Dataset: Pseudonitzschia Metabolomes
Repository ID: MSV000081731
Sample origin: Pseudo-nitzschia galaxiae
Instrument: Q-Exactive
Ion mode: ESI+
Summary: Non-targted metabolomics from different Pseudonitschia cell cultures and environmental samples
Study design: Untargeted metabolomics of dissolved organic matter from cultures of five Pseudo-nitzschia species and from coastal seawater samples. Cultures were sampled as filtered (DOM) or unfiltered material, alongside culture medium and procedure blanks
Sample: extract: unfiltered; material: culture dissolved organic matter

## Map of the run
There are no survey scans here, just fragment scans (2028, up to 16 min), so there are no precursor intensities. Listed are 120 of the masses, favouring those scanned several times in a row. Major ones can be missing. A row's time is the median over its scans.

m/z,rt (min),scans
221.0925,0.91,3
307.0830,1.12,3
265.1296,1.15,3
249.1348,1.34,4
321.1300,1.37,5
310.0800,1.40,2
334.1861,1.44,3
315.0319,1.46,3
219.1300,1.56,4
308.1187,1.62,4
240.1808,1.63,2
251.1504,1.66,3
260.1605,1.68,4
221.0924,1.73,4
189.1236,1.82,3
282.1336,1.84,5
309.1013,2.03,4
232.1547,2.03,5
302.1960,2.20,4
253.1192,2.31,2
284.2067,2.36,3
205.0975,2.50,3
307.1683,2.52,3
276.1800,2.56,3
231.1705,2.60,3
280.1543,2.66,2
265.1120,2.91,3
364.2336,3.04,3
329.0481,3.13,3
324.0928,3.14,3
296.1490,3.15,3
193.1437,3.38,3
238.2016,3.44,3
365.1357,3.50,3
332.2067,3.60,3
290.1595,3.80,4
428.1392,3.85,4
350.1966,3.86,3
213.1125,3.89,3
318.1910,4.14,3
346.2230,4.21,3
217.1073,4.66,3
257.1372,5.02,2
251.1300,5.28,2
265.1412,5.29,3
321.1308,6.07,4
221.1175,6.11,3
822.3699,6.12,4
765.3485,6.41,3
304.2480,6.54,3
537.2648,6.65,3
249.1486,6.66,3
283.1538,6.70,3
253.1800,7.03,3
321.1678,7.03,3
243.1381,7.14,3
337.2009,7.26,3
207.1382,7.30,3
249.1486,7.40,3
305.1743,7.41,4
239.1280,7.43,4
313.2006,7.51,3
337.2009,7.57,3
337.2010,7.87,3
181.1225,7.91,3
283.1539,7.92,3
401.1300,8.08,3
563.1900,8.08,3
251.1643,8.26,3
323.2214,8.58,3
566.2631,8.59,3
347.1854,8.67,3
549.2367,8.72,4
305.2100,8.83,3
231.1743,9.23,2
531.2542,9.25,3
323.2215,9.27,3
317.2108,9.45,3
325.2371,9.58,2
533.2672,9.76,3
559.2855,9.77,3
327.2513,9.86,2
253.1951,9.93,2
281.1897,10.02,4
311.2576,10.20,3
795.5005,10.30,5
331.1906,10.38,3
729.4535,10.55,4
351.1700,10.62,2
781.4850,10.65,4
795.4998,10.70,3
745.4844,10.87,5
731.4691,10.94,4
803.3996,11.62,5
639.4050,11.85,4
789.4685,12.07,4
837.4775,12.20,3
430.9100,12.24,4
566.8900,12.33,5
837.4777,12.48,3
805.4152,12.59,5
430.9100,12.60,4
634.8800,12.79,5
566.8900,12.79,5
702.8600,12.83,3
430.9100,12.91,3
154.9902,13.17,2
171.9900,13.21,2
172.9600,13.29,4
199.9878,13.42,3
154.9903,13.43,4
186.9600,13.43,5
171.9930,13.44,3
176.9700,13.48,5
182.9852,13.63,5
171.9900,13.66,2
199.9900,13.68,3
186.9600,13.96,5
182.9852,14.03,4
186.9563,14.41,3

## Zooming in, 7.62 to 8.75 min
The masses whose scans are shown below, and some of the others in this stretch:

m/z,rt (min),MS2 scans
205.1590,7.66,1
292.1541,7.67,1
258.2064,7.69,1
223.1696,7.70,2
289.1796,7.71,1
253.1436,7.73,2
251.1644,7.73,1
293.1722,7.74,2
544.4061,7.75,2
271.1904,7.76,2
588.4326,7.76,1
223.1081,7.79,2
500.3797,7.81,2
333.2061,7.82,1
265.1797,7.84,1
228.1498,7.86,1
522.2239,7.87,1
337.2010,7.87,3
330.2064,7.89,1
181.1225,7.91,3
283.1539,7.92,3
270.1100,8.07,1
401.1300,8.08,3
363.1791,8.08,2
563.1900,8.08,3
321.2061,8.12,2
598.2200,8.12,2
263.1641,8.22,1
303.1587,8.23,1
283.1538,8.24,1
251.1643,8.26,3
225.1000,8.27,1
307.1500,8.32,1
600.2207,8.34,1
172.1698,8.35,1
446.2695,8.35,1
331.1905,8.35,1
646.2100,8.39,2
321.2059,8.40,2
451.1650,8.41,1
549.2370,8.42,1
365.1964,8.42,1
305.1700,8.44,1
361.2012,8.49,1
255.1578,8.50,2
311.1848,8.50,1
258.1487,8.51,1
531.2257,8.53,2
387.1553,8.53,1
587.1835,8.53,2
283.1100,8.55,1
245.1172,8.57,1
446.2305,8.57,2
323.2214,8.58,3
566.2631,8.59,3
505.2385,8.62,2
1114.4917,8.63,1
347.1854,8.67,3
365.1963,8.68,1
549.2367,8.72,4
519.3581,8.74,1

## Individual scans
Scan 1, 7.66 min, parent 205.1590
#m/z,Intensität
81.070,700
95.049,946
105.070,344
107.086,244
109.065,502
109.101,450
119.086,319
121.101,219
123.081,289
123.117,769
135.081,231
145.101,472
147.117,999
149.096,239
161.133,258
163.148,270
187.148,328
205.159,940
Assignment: Composition C14H21O+; not identified further.
Fragment ions:
- m/z 81.070 C6H9+ (C8H12O lost)
- m/z 95.049 C6H7O+ (C8H14 lost)
- m/z 105.070 C8H9+ (C6H12O lost)
- m/z 107.086 C8H11+ (C6H10O lost)
- m/z 109.065 C7H9O+ (C7H12 lost)
- m/z 109.101 C8H13+ (C6H8O lost)
- m/z 119.086 C9H11+ (C5H10O lost)
- m/z 121.101 C9H13+ (C5H8O lost)
- m/z 123.081 C8H11O+ (C6H10 lost)
- m/z 123.117 C9H15+ (C5H6O lost)
- m/z 135.081 C9H11O+ (C5H10 lost)
- m/z 145.101 C11H13+ (C3H8O lost)
- m/z 147.117 C11H15+ (C3H6O lost)
- m/z 149.096 C10H13O+ (C4H8 lost)
- m/z 161.133 C12H17+ (C2H4O lost)
- m/z 163.148 C12H19+ (C2H2O lost)
- m/z 187.148 C14H19+ (H2O lost)
- m/z 205.159 precursor

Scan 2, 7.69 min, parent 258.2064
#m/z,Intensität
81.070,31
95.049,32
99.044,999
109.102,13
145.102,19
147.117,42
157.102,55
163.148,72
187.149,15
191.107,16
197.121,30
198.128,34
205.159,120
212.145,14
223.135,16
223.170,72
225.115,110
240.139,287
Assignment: Ion C14H28NO3+, likely [M+NH4]+ of C14H24O3; structure open.
Fragment ions:
- m/z 99.044 C5H7O2+ (C9H21NO lost)
- m/z 147.117 C11H15+
- m/z 163.148 C12H19+
- m/z 205.159 C14H21O+ (2 H2O + NH3 lost)
- m/z 223.170 C14H23O2+ (H2O + NH3 lost)

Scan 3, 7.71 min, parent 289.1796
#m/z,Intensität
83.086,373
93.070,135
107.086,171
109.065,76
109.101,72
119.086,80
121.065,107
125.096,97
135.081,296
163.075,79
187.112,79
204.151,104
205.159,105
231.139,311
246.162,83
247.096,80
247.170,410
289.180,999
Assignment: Composition C18H25O3+; not identified further.
Fragment ions:
- m/z 83.086 C6H11+
- m/z 93.070 C7H9+ (C11H16O3 lost)
- m/z 107.086 C8H11+ (C10H14O3 lost)
- m/z 109.065 C7H9O+ (C11H16O2 lost)
- m/z 109.101 C8H13+ (C10H12O3 lost)
- m/z 119.086 C9H11+ (C9H14O3 lost)
- m/z 121.065 C8H9O+ (C10H16O2 lost)
- m/z 125.096 C8H13O+ (C10H12O2 lost)
- m/z 135.081 C9H11O+ (C9H14O2 lost)
- m/z 163.075 C10H11O2+ (C8H14O lost)
- m/z 187.112 C13H15O+ (C5H10O2 lost)
- m/z 204.151 C14H20O+•
- m/z 205.159 C14H21O+ (C4H4O2 lost)
- m/z 231.139 C15H19O2+ (C3H6O lost)
- m/z 246.162 C16H22O2+•
- m/z 247.170 C16H23O2+ (C2H2O lost)
- m/z 289.180 precursor

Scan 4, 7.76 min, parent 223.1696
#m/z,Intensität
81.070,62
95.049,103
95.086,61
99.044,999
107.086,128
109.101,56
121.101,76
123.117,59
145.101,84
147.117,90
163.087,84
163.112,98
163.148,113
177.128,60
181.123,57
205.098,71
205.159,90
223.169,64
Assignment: Elutes with scan 2, and together they fit one molecule, C14H24O3, as [M+NH4]+ there and [M+H-H2O]+ here. So this ion is probably C14H23O2+.
Fragment ions:
- m/z 81.070 C6H9+ (C8H14O2 lost)
- m/z 95.049 C6H7O+ (C8H16O lost)
- m/z 95.086 C7H11+ (C7H12O2 lost)
- m/z 99.044 C5H7O2+ (C9H16 lost)
- m/z 107.086 C8H11+ (C6H12O2 lost)
- m/z 109.101 C8H13+ (C6H10O2 lost)
- m/z 121.101 C9H13+ (C5H10O2 lost)
- m/z 123.117 C9H15+ (C5H8O2 lost)
- m/z 145.101 C11H13+
- m/z 147.117 C11H15+ (C3H8O2 lost)
- m/z 163.112 C11H15O+ (C3H8O lost)
- m/z 163.148 C12H19+ (C2H4O2 lost)
- m/z 177.128 C12H17O+ (C2H6O lost)
- m/z 181.123 C11H17O2+ (C3H6 lost)
- m/z 205.159 C14H21O+ (H2O lost)
- m/z 223.169 precursor

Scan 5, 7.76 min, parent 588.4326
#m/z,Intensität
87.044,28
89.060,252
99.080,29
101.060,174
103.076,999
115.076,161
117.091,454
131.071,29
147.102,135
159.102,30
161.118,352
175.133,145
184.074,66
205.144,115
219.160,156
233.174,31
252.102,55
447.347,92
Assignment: Ion C28H62NO11+, likely [M+NH4]+ of C28H58O11; structure open. Likely class: Organooxygen compounds.
Fragment ions:
- m/z 89.060 C4H9O2+
- m/z 101.060 C5H9O2+
- m/z 103.076 C5H11O2+
- m/z 115.076 C6H11O2+
- m/z 117.091 C6H13O2+
- m/z 147.102 C7H15O3+
- m/z 161.118 C8H17O3+
- m/z 175.133 C9H19O3+
- m/z 205.144 C10H21O4+
- m/z 219.160 C11H23O4+

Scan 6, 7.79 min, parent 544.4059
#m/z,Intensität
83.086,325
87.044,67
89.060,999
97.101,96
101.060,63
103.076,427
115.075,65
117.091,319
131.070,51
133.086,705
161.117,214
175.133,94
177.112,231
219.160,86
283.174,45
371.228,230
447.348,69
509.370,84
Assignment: Ion C26H58NO10+, likely [M+NH4]+ of C26H54O10; structure open.
Fragment ions:
- m/z 83.086 C6H11+
- m/z 87.044 C4H7O2+
- m/z 89.060 C4H9O2+
- m/z 97.101 C7H13+
- m/z 101.060 C5H9O2+
- m/z 103.076 C5H11O2+
- m/z 115.075 C6H11O2+
- m/z 117.091 C6H13O2+
- m/z 131.070 C6H11O3+
- m/z 133.086 C6H13O3+
- m/z 161.117 C8H17O3+
- m/z 175.133 C9H19O3+
- m/z 177.112 C8H17O4+
- m/z 219.160 C11H23O4+
- m/z 371.228 C16H35O9+ (C10H23NO lost)
- m/z 509.370 C26H53O9+ (H2O + NH3 lost)
Candidates for C26H54O10 [M+NH4]+, with the chance of each:
- OCCCCCCCCCCOCCOCCOCCOCCOCCOCCOCCOCCO (in silico) (10%)
- CCCCCCCCC(O)COCCOCCOCCOCCOCCOCCOCCOCCO (4%)
- not listed (86%)

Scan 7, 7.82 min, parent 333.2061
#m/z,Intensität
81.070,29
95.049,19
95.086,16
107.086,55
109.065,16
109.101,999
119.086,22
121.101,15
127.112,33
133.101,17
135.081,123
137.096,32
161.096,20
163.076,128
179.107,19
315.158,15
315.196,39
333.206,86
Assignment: Composition C20H29O4+; not identified further.
Fragment ions:
- m/z 107.086 C8H11+
- m/z 109.101 C8H13+
- m/z 135.081 C9H11O+ (C11H18O3 lost)
- m/z 163.076 C10H11O2+ (C10H18O2 lost)
- m/z 333.206 precursor

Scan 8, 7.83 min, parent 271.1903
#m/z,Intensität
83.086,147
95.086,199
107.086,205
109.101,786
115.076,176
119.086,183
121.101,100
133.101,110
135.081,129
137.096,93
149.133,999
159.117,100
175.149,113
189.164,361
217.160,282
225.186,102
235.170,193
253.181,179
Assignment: Ion C15H27O4+, likely [M+H]+ of C15H26O4; structure open.
Fragment ions:
- m/z 83.086 C6H11+ (C9H16O4 lost)
- m/z 95.086 C7H11+ (C8H16O4 lost)
- m/z 107.086 C8H11+ (C7H16O4 lost)
- m/z 109.101 C8H13+ (C7H14O4 lost)
- m/z 115.076 C6H11O2+ (C9H16O2 lost)
- m/z 119.086 C9H11+
- m/z 121.101 C9H13+ (C6H14O4 lost)
- m/z 133.101 C10H13+
- m/z 135.081 C9H11O+
- m/z 137.096 C9H13O+ (C6H14O3 lost)
- m/z 149.133 C11H17+ (C4H10O4 lost)
- m/z 159.117 C12H15+
- m/z 175.149 C13H19+
- m/z 189.164 C14H21+
- m/z 217.160 C15H21O+ (3 H2O lost)
- m/z 225.186 C14H25O2+ (CH2O2 lost)
- m/z 235.170 C15H23O2+ (2 H2O lost)
- m/z 253.181 C15H25O3+ (H2O lost)

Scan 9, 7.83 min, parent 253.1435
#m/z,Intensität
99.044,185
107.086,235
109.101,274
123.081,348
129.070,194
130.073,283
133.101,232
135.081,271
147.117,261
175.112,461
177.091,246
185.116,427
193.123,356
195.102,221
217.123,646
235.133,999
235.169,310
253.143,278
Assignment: Ion C14H21O4+, likely [M+H]+ of C14H20O4; structure open.
Fragment ions:
- m/z 99.044 C5H7O2+ (C9H14O2 lost)
- m/z 107.086 C8H11+ (C6H10O4 lost)
- m/z 109.101 C8H13+ (C6H8O4 lost)
- m/z 123.081 C8H11O+ (C6H10O3 lost)
- m/z 129.070 C10H9+
- m/z 133.101 C10H13+ (C4H8O4 lost)
- m/z 135.081 C9H11O+ (C5H10O3 lost)
- m/z 147.117 C11H15+ (C3H6O4 lost)
- m/z 175.112 C12H15O+ (C2H6O3 lost)
- m/z 177.091 C11H13O2+ (C3H8O2 lost)
- m/z 193.123 C12H17O2+ (C2H4O2 lost)
- m/z 195.102 C11H15O3+ (C3H6O lost)
- m/z 217.123 C14H17O2+ (2 H2O lost)
- m/z 235.133 C14H19O3+ (H2O lost)
- m/z 253.143 precursor

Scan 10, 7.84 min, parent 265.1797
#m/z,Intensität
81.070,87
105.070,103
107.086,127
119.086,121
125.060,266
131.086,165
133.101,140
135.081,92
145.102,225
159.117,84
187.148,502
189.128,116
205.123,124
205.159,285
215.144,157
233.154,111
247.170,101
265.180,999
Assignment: Composition C16H25O3+; not identified further.
Fragment ions:
- m/z 81.070 C6H9+ (C10H16O3 lost)
- m/z 105.070 C8H9+ (C8H16O3 lost)
- m/z 107.086 C8H11+ (C8H14O3 lost)
- m/z 119.086 C9H11+ (C7H14O3 lost)
- m/z 125.060 C7H9O2+ (C9H16O lost)
- m/z 131.086 C10H11+ (C6H14O3 lost)
- m/z 133.101 C10H13+ (C6H12O3 lost)
- m/z 135.081 C9H11O+ (C7H14O2 lost)
- m/z 145.102 C11H13+ (C5H12O3 lost)
- m/z 159.117 C12H15+ (C4H10O3 lost)
- m/z 187.148 C14H19+ (C2H6O3 lost)
- m/z 189.128 C13H17O+ (C3H8O2 lost)
- m/z 205.123 C13H17O2+ (C3H8O lost)
- m/z 205.159 C14H21O+ (C2H4O2 lost)
- m/z 215.144 C15H19O+
- m/z 233.154 C15H21O2+ (CH4O lost)
- m/z 247.170 C16H23O2+ (H2O lost)
- m/z 265.180 precursor

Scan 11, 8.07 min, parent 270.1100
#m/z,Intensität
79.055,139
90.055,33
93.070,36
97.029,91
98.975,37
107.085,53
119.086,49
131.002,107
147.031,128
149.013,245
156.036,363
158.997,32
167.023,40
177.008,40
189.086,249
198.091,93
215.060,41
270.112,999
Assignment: Low-mass fragments fit 119.086 C9H11+, 107.085 C8H11+, 97.029 C5H5O2+, 93.070 C7H9+, 90.055 C3H8NO2+, 79.055 C6H7+.

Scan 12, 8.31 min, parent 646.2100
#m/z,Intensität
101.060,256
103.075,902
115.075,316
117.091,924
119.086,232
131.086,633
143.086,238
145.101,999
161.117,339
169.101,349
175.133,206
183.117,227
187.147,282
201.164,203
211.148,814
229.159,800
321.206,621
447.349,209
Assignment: Low-mass fragments fit 169.101 C13H13+, 161.117 C8H17O3+, 145.101 C11H13+, 143.086 C11H11+, 131.086 C10H11+, 119.086 C9H11+, 117.091 C6H13O2+, 103.075 C5H11O2+, 101.060 C5H9O2+. Formula candidates: C24H41NO17P+ 0.20.

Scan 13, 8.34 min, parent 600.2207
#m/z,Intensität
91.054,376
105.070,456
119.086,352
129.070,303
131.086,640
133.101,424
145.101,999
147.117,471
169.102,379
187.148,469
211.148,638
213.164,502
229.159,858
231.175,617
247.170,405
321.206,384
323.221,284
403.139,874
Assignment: Low-mass fragments fit 169.102 C13H13+, 147.117 C11H15+, 145.101 C11H13+, 133.101 C10H13+, 131.086 C10H11+, 129.070 C10H9+, 119.086 C9H11+, 105.070 C8H9+, 91.054 C7H7+. Often a marker: 91.054 (benzyl or tropylium); isomers are possible. Formula candidates: C27H39NO12P+ 0.28.

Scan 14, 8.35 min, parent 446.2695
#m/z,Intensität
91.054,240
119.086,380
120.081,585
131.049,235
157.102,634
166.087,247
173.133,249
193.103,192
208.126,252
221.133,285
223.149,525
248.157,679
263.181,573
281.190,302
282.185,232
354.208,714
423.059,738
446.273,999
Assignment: Low-mass fragments fit 173.133 C13H17+, 166.087 C9H12NO2+, 157.102 C12H13+, 120.081 C8H10N+, 119.086 C9H11+, 91.054 C7H7+. Often a marker: 120.081 (phenylalanine immonium), 91.054 (benzyl or tropylium); isomers are possible.

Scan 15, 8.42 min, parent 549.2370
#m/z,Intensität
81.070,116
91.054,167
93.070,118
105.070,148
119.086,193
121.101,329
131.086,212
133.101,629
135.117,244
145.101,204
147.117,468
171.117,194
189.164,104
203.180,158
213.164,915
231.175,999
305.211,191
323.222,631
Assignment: A weak lead: SQMG 16:4, C25H40O11S, [M+H]+.
Fragment ions:
- m/z 81.070 C6H9+
- m/z 91.054 C7H7+
- m/z 93.070 C7H9+
- m/z 105.070 C8H9+
- m/z 119.086 C9H11+
- m/z 121.101 C9H13+
- m/z 131.086 C10H11+
- m/z 133.101 C10H13+
- m/z 135.117 C10H15+
- m/z 145.101 C11H13+
- m/z 147.117 C11H15+
- m/z 171.117 C13H15+
- m/z 189.164 C14H21+
- m/z 203.180 C15H23+
- m/z 213.164 C16H21+
- m/z 231.175 C16H23O+
- m/z 305.211 C19H29O3+
- m/z 323.222 C19H31O4+

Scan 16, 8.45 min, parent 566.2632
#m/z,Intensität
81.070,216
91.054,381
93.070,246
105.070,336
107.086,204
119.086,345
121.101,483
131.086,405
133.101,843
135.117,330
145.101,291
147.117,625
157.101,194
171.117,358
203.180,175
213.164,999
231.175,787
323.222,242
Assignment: A weak lead: SQMG 16:4, C25H40O11S, [M+NH4]+.
Fragment ions:
- m/z 81.070 C6H9+
- m/z 91.054 C7H7+
- m/z 93.070 C7H9+
- m/z 105.070 C8H9+
- m/z 107.086 C8H11+
- m/z 119.086 C9H11+
- m/z 121.101 C9H13+
- m/z 131.086 C10H11+
- m/z 133.101 C10H13+
- m/z 135.117 C10H15+
- m/z 145.101 C11H13+
- m/z 147.117 C11H15+
- m/z 157.101 C12H13+
- m/z 171.117 C13H15+
- m/z 203.180 C15H23+
- m/z 213.164 C16H21+
- m/z 231.175 C16H23O+
- m/z 323.222 C19H31O4+

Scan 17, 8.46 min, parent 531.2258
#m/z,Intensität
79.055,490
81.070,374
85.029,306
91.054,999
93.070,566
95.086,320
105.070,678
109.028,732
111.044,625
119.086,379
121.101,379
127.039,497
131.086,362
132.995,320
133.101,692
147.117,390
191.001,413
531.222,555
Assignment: Comes out with scan 16, and the two masses fit one molecule, C25H40O11S, as [M+NH4]+ there and [M+H-H2O]+ here. Going by this scan only: Formula candidates: C25H39O10S+ 0.69. The first would be C25H38O10S as [M+H]+. If C25H39O10S+: fragments: 191.001 C6H7O5S+, 147.117 C11H15+, 133.101 C10H13+, 132.995 C4H5O3S+, 131.086 C10H11+, 127.039 C6H7O3+, 121.101 C9H13+, 119.086 C9H11+, 111.044 C6H7O2+, 109.028 C6H5O2+, 105.070 C8H9+, 95.086 C7H11+, 93.070 C7H9+, 91.054 C7H7+, 85.029 C4H5O2+, 81.070 C6H9+, 79.055 C6H7+.

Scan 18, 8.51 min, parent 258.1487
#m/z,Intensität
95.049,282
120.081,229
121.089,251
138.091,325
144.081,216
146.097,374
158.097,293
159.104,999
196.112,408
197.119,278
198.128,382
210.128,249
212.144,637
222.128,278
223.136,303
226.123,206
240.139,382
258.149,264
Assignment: Composition C16H20NO2+; not identified further.
Fragment ions:
- m/z 95.049 C6H7O+ (C10H13NO lost)
- m/z 120.081 C8H10N+ (C8H10O2 lost)
- m/z 121.089 C8H11N+•
- m/z 138.091 C8H12NO+ (C8H8O lost)
- m/z 144.081 C10H10N+ (C6H10O2 lost)
- m/z 146.097 C10H12N+ (C6H8O2 lost)
- m/z 158.097 C11H12N+ (C5H8O2 lost)
- m/z 159.104 C11H13N+•
- m/z 196.112 C14H14N+ (C2H6O2 lost)
- m/z 198.128 C14H16N+ (C2H4O2 lost)
- m/z 210.128 C15H16N+ (CH4O2 lost)
- m/z 212.144 C15H18N+ (CH2O2 lost)
- m/z 222.128 C16H16N+ (2 H2O lost)
- m/z 223.136 C16H17N+•
- m/z 226.123 C15H16NO+ (CH4O lost)
- m/z 240.139 C16H18NO+ (H2O lost)
- m/z 258.149 precursor

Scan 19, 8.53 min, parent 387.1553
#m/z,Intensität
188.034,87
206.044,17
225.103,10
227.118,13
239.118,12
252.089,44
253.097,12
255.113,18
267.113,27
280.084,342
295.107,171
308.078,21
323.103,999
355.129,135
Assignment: Ion C20H23N2O6+, likely [M+H]+ of C20H22N2O6; structure open.
Fragment ions:
- m/z 188.034 C10H6NO3+ (C10H17NO3 lost)
- m/z 280.084 C16H12N2O3+•
- m/z 295.107 C17H15N2O3+ (C3H8O3 lost)
- m/z 323.103 C18H15N2O4+
- m/z 355.129 C19H19N2O5+ (CH4O lost)

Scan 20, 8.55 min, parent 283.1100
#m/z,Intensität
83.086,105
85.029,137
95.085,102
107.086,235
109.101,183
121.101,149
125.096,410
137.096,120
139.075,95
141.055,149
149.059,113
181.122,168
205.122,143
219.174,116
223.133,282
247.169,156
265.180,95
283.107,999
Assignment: Low-mass fragments fit 141.055 C7H9O3+, 125.096 C8H13O+, 121.101 C9H13+, 109.101 C8H13+, 107.086 C8H11+, 95.085 C7H11+, 85.029 C4H5O2+, 83.086 C6H11+. Formula candidates: C14H20O4P+ 0.22.

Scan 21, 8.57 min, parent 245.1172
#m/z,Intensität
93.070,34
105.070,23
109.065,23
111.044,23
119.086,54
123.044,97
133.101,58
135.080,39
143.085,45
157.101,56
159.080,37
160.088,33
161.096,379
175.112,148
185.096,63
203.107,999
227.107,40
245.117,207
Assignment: Composition C15H17O3+; not identified further.
Fragment ions:
- m/z 119.086 C9H11+ (C6H6O3 lost)
- m/z 123.044 C7H7O2+ (C8H10O lost)
- m/z 133.101 C10H13+ (C5H4O3 lost)
- m/z 143.085 C11H11+ (C4H6O3 lost)
- m/z 157.101 C12H13+ (C3H4O3 lost)
- m/z 161.096 C11H13O+ (C4H4O2 lost)
- m/z 175.112 C12H15O+ (C3H2O2 lost)
- m/z 185.096 C13H13O+ (C2H4O2 lost)
- m/z 203.107 C13H15O2+ (C2H2O lost)
- m/z 227.107 C15H15O2+ (H2O lost)
- m/z 245.117 precursor

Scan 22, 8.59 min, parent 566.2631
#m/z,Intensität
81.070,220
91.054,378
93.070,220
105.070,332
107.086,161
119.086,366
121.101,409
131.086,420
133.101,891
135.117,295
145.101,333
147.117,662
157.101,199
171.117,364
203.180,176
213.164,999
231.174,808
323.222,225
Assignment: A weak lead: SQMG 16:4, C25H40O11S, [M+NH4]+.
Fragment ions:
- m/z 81.070 C6H9+
- m/z 91.054 C7H7+
- m/z 93.070 C7H9+
- m/z 105.070 C8H9+
- m/z 107.086 C8H11+
- m/z 119.086 C9H11+
- m/z 121.101 C9H13+
- m/z 131.086 C10H11+
- m/z 133.101 C10H13+
- m/z 135.117 C10H15+
- m/z 145.101 C11H13+
- m/z 147.117 C11H15+
- m/z 157.101 C12H13+
- m/z 171.117 C13H15+
- m/z 203.180 C15H23+
- m/z 213.164 C16H21+
- m/z 231.174 C16H23O+
- m/z 323.222 C19H31O4+

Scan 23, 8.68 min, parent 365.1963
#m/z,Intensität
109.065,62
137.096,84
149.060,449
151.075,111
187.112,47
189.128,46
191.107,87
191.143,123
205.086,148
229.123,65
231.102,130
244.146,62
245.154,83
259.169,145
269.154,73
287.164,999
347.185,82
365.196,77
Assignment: Ion C20H29O6+, likely [M+H]+ of C20H28O6; structure open.
Fragment ions:
- m/z 109.065 C7H9O+
- m/z 137.096 C9H13O+
- m/z 149.060 C9H9O2+
- m/z 151.075 C9H11O2+
- m/z 187.112 C13H15O+ (C7H14O5 lost)
- m/z 189.128 C13H17O+ (C7H12O5 lost)
- m/z 191.107 C12H15O2+ (C8H14O4 lost)
- m/z 191.143 C13H19O+ (C7H10O5 lost)
- m/z 205.086 C12H13O3+ (C8H16O3 lost)
- m/z 229.123 C15H17O2+ (C5H12O4 lost)
- m/z 231.102 C14H15O3+ (C6H14O3 lost)
- m/z 245.154 C16H21O2+ (C4H8O4 lost)
- m/z 259.169 C17H23O2+ (C3H6O4 lost)
- m/z 269.154 C18H21O2+
- m/z 287.164 C18H23O3+ (C2H6O3 lost)
- m/z 347.185 C20H27O5+ (H2O lost)
- m/z 365.196 precursor
Candidates for C20H28O6 [M+H]+, with the chance of each:
- CC(=O)OC1CCC(C)(C)C2(O)C(O)C3C(=O)C4=C(CC3CC12)OCC4 (10%)
- COC(=O)C1(C)CCCC2(C)C1CCC1(O)OC12CCC1=CCOC1=O (4%)
- not listed (86%)

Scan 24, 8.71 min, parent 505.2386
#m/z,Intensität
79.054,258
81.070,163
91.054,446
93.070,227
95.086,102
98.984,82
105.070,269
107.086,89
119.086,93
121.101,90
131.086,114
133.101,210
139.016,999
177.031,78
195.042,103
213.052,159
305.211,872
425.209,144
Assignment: Low-mass fragments fit 133.101 C10H13+, 131.086 C10H11+, 121.101 C9H13+, 119.086 C9H11+, 107.086 C8H11+, 105.070 C8H9+, 95.086 C7H11+, 93.070 C7H9+, 91.054 C7H7+, 81.070 C6H9+, 79.054 C6H7+. Often a marker: 91.054 (benzyl or tropylium); isomers are possible.

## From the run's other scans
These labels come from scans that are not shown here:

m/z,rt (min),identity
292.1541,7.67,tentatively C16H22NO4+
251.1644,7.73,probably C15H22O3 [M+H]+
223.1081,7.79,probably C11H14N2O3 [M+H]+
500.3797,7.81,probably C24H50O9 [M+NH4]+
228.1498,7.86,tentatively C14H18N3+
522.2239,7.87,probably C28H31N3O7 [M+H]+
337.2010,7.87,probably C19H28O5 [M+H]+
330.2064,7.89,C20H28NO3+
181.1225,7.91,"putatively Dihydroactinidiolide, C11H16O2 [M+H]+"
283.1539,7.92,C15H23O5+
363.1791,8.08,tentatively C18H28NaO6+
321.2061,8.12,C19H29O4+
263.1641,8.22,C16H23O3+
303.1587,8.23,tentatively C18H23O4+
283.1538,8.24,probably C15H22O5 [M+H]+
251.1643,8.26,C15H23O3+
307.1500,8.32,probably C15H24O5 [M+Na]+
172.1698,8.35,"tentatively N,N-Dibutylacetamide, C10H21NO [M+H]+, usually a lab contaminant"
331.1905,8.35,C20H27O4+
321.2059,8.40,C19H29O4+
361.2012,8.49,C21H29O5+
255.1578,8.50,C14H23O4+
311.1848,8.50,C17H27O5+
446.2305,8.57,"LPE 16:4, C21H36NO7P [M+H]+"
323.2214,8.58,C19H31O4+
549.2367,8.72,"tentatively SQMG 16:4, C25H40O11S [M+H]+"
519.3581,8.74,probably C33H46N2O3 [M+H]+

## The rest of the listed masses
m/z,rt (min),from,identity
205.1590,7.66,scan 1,C14H21O+
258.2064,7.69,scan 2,probably C14H24O3 [M+NH4]+
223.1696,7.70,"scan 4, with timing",probably [M+H-H2O]+ of the molecule that gives 258.2064 (C14H24O3)
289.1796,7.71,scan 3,C18H25O3+
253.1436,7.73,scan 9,probably C14H20O4 [M+H]+
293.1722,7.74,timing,probably [M+Na]+ of the molecule that gives 271.1904 (C15H26O4)
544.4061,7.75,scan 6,probably C26H54O10 [M+NH4]+
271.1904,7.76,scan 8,probably C15H26O4 [M+H]+
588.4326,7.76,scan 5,probably C28H58O11 [M+NH4]+
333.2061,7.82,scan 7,C20H29O4+
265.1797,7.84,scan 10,C16H25O3+
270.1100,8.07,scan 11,not assigned
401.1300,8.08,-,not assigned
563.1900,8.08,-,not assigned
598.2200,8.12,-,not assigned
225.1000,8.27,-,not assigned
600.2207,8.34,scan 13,not assigned
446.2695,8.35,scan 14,not assigned
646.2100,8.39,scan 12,not assigned
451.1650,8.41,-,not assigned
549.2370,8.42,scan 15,"tentatively SQMG 16:4, C25H40O11S [M+H]+"
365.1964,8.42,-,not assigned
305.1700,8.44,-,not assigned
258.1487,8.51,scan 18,C16H20NO2+
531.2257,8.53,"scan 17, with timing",probably [M+H-H2O]+ of the molecule that gives 566.2631 (tentatively SQMG 16:4)
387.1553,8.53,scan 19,probably C20H22N2O6 [M+H]+
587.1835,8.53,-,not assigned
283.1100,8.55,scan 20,not assigned
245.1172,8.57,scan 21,C15H17O3+
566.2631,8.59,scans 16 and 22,"tentatively SQMG 16:4, C25H40O11S [M+NH4]+"
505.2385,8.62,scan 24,not assigned
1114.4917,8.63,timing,probably [2M+NH4]+ of the molecule that gives 566.2631 (tentatively SQMG 16:4)
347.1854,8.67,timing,probably [M+H-H2O]+ of the molecule that gives 365.1963 (C20H28O6)
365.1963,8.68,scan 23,probably C20H28O6 [M+H]+

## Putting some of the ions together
- At 7.69 min, 2 masses probably come from one molecule, C14H24O3: 258.2064 [M+NH4]+ and 223.1696 [M+H-H2O]+.
- At 7.76 min, 2 masses probably come from one molecule, C15H26O4: 271.1904 [M+H]+ and 293.1722 [M+Na]+.
- At 8.59 min, 3 masses probably come from one molecule, tentatively SQMG 16:4 (C25H40O11S): 566.2631 [M+NH4]+, 531.2257 [M+H-H2O]+ and 1114.4917 [2M+NH4]+.
- At 8.68 min, 2 masses probably come from one molecule, C20H28O6: 365.1963 [M+H]+ and 347.1854 [M+H-H2O]+.